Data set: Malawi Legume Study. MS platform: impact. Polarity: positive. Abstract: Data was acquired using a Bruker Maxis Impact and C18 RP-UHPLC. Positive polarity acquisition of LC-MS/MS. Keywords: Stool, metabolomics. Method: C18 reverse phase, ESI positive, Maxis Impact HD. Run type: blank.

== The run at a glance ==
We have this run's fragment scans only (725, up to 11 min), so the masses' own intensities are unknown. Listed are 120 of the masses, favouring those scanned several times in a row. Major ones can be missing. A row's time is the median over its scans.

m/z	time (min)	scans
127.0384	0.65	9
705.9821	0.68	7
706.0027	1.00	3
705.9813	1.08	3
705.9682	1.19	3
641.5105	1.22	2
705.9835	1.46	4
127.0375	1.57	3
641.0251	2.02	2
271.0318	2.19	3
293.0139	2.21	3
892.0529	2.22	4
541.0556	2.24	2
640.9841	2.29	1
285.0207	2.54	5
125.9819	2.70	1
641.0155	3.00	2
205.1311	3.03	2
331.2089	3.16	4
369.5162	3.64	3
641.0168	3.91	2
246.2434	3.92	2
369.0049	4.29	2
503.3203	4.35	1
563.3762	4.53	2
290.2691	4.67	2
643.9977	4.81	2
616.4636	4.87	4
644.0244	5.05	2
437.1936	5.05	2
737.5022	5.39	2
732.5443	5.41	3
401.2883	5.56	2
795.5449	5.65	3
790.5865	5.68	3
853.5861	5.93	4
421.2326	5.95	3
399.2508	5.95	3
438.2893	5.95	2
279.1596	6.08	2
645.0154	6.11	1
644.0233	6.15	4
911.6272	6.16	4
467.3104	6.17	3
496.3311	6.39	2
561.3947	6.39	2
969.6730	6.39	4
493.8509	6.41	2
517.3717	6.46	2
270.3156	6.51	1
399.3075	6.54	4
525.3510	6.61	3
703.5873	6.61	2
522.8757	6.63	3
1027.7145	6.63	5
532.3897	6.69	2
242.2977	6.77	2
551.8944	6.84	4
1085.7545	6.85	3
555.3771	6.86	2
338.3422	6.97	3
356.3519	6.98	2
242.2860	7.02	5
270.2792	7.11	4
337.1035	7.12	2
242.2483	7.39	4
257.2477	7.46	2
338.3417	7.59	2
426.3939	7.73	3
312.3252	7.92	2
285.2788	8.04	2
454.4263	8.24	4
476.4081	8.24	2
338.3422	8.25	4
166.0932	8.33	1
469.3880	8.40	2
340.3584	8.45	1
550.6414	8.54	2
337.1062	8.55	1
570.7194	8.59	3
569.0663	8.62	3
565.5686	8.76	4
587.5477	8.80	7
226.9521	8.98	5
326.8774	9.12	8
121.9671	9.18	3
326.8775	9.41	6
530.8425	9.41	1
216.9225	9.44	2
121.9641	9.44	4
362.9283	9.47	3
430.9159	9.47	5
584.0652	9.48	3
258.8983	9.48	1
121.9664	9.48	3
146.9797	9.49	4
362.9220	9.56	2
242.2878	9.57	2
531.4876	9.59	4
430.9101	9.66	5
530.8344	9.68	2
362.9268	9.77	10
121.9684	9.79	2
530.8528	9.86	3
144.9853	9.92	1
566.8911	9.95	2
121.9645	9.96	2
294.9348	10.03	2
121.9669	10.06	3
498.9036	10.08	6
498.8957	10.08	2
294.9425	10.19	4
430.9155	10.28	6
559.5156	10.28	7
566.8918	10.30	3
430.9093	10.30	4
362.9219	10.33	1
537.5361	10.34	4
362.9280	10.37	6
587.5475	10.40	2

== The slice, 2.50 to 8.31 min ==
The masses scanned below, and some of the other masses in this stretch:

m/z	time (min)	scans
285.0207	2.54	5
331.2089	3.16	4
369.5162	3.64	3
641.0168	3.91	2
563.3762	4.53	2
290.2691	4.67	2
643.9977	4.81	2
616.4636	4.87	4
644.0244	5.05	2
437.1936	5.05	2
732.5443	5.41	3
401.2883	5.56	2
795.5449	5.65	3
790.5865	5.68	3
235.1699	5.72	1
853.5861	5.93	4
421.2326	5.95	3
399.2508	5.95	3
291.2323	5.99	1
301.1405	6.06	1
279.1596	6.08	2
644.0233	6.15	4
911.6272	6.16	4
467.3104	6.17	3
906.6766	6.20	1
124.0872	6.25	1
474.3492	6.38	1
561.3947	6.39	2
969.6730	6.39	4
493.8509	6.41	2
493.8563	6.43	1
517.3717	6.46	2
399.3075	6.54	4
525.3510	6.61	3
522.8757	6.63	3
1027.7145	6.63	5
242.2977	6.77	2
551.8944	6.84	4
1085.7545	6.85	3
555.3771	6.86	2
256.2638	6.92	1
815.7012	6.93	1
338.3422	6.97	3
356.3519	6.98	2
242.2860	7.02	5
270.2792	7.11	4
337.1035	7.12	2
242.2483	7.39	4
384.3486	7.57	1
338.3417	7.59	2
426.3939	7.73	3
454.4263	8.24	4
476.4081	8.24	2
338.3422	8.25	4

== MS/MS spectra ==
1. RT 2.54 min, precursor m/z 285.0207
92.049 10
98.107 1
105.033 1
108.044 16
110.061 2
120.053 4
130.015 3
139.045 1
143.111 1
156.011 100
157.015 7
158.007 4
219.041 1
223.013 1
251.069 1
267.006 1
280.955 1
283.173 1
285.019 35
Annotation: C10H9ClN4O2S, seen as [M+H]+; assigned to Sulfachloropyridazine, Nc1ccc(S(=O)(=O)Nc2ccc(Cl)nn2)cc1. (p = 0.90). Likely class: Benzene and substituted derivatives.
Possible structures for C10H9ClN4O2S [M+H]+ (probability): 0.90 Sulfachloropyridazine, Nc1ccc(S(=O)(=O)Nc2ccc(Cl)nn2)cc1; 0.04 Sulfaclozine, Nc1ccc(S(=O)(=O)Nc2cncc(Cl)n2)cc1; 0.06 something else
Peaks: 285.019 precursor; 156.011 C6H6NO2S+ (piece *S(=O)(=O)c1ccc(N)cc1); 108.044 C6H6NO+; 92.049 C6H6N+ (piece *c1ccc(N)cc1)

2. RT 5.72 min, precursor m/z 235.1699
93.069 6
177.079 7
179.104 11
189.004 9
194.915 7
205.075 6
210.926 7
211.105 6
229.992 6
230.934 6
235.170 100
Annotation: Best ion formula, uncertain: C15H23O2+. A better scan would help confirm this.

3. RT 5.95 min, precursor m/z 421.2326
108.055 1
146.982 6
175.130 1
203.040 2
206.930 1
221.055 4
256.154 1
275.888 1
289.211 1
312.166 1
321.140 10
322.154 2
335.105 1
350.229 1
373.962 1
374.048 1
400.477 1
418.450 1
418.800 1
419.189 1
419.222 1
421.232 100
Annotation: Composition C18H39NaO7P+; not identified further. A better scan would help confirm this.

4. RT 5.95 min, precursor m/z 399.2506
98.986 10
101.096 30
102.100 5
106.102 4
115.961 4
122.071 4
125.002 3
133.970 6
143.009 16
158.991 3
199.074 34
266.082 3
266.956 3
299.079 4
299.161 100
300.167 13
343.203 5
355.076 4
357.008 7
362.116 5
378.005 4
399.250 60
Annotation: Tentatively Tri(butoxyethyl)phosphate, CCCCOCCOP(=O)(OCCOCCCC)OCCOCCCC or a related isomer (C18H39O7P, [M+H]+). (p = 0.65). Likely class: Organic phosphoric acids and derivatives. A better scan would help confirm this.
Possible structures for C18H39O7P [M+H]+ (probability): 0.67 Tri(butoxyethyl)phosphate, CCCCOCCOP(=O)(OCCOCCCC)OCCOCCCC; 0.06 tris[1-(2-methylpropoxy)ethyl] phosphate, CC(C)COC(C)OP(=O)(OC(C)OCC(C)C)OC(C)OCC(C)C; 0.27 something else
Peaks: 399.250 precursor; 299.161 C12H28O6P+; 199.074 C6H16O5P+; 101.096 C6H13O+

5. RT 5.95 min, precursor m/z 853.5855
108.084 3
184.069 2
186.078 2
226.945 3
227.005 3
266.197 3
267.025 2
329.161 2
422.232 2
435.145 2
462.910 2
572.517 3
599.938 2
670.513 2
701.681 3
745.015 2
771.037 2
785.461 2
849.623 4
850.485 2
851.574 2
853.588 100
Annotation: Composition C42H86NaO15+; not identified further. This ion alone may not settle the call.

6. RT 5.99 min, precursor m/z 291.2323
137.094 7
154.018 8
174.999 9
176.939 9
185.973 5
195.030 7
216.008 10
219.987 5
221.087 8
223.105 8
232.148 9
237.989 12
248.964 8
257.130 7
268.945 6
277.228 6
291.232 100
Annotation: Best ion formula, uncertain: C19H31O2+. A better scan would help confirm this.

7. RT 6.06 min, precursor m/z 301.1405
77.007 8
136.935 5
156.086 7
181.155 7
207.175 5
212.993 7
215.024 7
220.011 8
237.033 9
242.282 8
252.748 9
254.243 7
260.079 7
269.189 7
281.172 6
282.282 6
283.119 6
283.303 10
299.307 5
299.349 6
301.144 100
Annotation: Best ion formula, uncertain: C16H22NaO4+. A better scan would help confirm this.

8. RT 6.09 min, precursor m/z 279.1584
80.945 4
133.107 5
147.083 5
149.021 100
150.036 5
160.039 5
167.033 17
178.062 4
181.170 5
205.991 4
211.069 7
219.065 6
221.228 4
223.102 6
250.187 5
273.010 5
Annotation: Ion C16H23O4+, likely [M+H]+ of C16H22O4; structure open. Much of the strong signal is not assigned to this ion.

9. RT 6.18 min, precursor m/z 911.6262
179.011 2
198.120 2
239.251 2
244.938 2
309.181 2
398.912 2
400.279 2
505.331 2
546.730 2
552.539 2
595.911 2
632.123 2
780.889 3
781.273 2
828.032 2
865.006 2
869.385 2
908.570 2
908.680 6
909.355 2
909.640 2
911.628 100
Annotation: Composition C45H92NaO16+; not identified further. This ion alone may not settle the call.

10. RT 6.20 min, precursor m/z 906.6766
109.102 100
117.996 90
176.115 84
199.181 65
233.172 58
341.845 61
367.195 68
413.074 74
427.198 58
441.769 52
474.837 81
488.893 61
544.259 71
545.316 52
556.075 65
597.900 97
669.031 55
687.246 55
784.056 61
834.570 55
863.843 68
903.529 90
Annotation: Best ion formula, uncertain: C45H96NO16+. This ion alone may not settle the call. Much of the strong signal is not assigned to this ion.

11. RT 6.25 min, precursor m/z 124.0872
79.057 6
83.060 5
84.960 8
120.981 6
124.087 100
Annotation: Best ion formula, uncertain: C6H10N3+.

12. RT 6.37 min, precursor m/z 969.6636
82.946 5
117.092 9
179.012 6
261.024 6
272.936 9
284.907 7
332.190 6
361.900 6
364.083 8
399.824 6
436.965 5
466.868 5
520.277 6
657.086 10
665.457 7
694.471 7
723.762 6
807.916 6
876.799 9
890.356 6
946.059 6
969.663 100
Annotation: Best ion formula, uncertain: C48H98NaO17+. This ion alone may not settle the call.

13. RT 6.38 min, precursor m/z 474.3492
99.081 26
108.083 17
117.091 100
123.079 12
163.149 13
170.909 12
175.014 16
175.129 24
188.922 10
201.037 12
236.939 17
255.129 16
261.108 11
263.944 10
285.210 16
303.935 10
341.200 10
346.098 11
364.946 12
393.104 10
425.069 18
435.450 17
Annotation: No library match. No formula scored well. Small ions: 163.149 C12H19+, 99.081 C6H11O+.

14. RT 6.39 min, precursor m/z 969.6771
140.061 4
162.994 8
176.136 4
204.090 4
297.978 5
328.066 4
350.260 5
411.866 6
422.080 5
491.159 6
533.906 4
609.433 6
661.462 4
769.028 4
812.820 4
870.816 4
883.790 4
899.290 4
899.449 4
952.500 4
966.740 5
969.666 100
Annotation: Best ion formula, uncertain: C48H98NaO17+. This ion alone may not settle the call.

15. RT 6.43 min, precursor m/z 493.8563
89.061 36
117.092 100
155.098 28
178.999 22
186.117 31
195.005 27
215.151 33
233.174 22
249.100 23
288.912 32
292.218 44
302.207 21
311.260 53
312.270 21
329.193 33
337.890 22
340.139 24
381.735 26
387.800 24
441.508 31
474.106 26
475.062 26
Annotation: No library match. No formula scored well. Small ions: 117.092 C6H13O2+, 89.061 C4H9O2+. Commonly read as 89.061 (polyethylene glycol unit), though other structures fit.

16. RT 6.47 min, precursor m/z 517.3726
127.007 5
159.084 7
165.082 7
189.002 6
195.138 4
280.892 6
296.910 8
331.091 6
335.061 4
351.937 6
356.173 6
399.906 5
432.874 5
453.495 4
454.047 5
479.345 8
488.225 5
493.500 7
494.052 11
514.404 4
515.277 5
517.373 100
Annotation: Composition C26H54NaO8+; not identified further. This ion alone may not settle the call.

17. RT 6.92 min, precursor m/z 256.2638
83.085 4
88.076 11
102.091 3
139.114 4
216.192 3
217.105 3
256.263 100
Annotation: Ion C16H34NO+, likely [M+H]+ of C16H33NO; structure open. (p = 0.95).
Possible structures for C16H33NO [M+H]+ (probability): 0.16 Palmitamide, CCCCCCCCCCCCCCCC(N)=O; 0.04 N-dodecylbutanamide, CCCCCCCCCCCCNC(=O)CCC; 0.80 something else
Peaks: 256.263 precursor; 102.091 C5H12NO+; 88.076 C4H10NO+; 83.085 C6H11+

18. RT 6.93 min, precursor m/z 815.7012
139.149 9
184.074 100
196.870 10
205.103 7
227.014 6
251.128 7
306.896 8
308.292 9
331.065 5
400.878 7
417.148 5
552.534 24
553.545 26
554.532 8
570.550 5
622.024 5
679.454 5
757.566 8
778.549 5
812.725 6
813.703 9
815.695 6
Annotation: sphingomyelin; SM 42:1;O2; C47H95N2O6P; [M+H]+.
Peaks: 815.695 precursor; 552.534 C35H70NO3+; 205.103 C16H13+; 184.074 C5H15NO4P+; 139.149 C10H19+

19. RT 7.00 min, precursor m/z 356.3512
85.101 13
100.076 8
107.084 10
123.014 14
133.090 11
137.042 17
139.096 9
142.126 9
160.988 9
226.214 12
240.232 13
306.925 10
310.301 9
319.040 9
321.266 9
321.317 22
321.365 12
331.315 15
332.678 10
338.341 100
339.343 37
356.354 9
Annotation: Composition C22H46NO2+; not identified further. (p = 0.96).
Peaks: 356.354 precursor; 338.341 C22H44NO+ (H2O lost); 321.317 C22H41O+ (H2O + NH3 lost); 240.232 C15H30NO+; 100.076 C5H10NO+; 85.101 C6H13+

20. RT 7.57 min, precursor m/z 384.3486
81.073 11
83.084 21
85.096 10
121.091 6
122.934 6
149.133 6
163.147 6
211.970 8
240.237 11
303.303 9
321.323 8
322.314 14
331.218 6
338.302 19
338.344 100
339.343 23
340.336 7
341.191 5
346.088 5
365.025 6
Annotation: Composition C23H46NO3+; not identified further. (p = 0.94).
Peaks: 338.344 C22H44NO+ (CH2O2 lost); 303.303 C22H39+; 163.147 C12H19+; 149.133 C11H17+

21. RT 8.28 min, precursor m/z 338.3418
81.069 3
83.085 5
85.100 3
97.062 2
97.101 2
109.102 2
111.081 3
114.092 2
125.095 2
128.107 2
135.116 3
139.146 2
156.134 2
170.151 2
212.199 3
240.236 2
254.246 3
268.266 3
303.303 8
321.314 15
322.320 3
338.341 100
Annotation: Ion C22H44NO+, likely [M+H]+ of C22H43NO; structure open. (p = 0.97). Likely class: Fatty Acyls.
Peaks: 338.341 precursor; 321.314 C22H41O+ (NH3 lost); 303.303 C22H39+ (H2O + NH3 lost); 212.199 C13H26NO+; 135.116 C10H15+; 128.107 C7H14NO+; 125.095 C8H13O+; 114.092 C6H12NO+; 111.081 C7H11O+; 109.102 C8H13+; 97.101 C7H13+; 85.100 C6H13+; 83.085 C6H11+; 81.069 C6H9+

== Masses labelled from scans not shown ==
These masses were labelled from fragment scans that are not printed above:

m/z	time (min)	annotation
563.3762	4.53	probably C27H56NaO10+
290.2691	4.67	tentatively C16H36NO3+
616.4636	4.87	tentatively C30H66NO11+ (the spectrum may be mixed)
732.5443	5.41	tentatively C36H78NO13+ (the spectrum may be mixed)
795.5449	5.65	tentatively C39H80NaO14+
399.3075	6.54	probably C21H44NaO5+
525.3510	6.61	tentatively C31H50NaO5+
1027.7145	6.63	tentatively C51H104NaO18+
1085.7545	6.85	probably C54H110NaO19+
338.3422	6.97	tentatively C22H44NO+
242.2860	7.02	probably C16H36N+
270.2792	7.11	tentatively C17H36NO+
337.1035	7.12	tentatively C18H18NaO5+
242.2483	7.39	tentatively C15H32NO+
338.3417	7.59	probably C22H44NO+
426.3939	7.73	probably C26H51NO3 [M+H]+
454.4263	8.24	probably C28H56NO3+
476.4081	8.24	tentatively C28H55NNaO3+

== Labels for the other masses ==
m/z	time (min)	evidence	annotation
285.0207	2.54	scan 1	Sulfachloropyridazine, C10H9ClN4O2S [M+H]+, often an added standard
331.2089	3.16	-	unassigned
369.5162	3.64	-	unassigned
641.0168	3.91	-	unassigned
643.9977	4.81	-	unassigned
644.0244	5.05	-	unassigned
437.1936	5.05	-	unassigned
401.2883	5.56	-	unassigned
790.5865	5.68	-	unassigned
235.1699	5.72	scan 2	tentatively C15H23O2+
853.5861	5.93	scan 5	probably C42H86NaO15+
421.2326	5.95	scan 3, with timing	probably [M+Na]+ of the molecule that gives 399.2508 (tentatively Tri(butoxyethyl)phosphate or an isomer), usually a lab contaminant
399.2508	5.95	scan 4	tentatively Tri(butoxyethyl)phosphate or an isomer, C18H39O7P [M+H]+, usually a lab contaminant
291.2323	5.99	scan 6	tentatively C19H31O2+
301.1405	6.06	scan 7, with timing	probably [M+Na]+ of the molecule that gives 279.1596 (C16H22O4)
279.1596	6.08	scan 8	probably C16H22O4 [M+H]+ (the spectrum may be mixed)
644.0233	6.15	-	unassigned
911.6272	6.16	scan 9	probably C45H92NaO16+
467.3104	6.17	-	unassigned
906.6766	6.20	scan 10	tentatively C45H96NO16+ (the spectrum may be mixed)
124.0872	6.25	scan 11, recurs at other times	tentatively C6H10N3+ (perhaps background, or a peak's tail)
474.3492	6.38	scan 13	unassigned
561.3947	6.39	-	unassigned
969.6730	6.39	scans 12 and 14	tentatively C48H98NaO17+
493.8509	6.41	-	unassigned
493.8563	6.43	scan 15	unassigned
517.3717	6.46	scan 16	probably C26H54NaO8+
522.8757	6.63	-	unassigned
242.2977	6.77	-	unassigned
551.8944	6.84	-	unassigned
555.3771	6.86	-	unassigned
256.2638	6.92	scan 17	probably C16H33NO [M+H]+
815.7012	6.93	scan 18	SM 42:1;O2, C47H95N2O6P [M+H]+
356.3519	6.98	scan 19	C22H46NO2+
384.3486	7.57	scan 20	C23H46NO3+
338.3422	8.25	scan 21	probably C22H43NO [M+H]+

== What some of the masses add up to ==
- At 5.95 min, 2 masses probably come from one molecule, tentatively Tri(butoxyethyl)phosphate or an isomer (C18H39O7P), usually a lab contaminant: 399.2508 [M+H]+ and 421.2326 [M+Na]+.
- At 6.08 min, 2 masses probably come from one molecule, C16H22O4: 279.1596 [M+H]+ and 301.1405 [M+Na]+.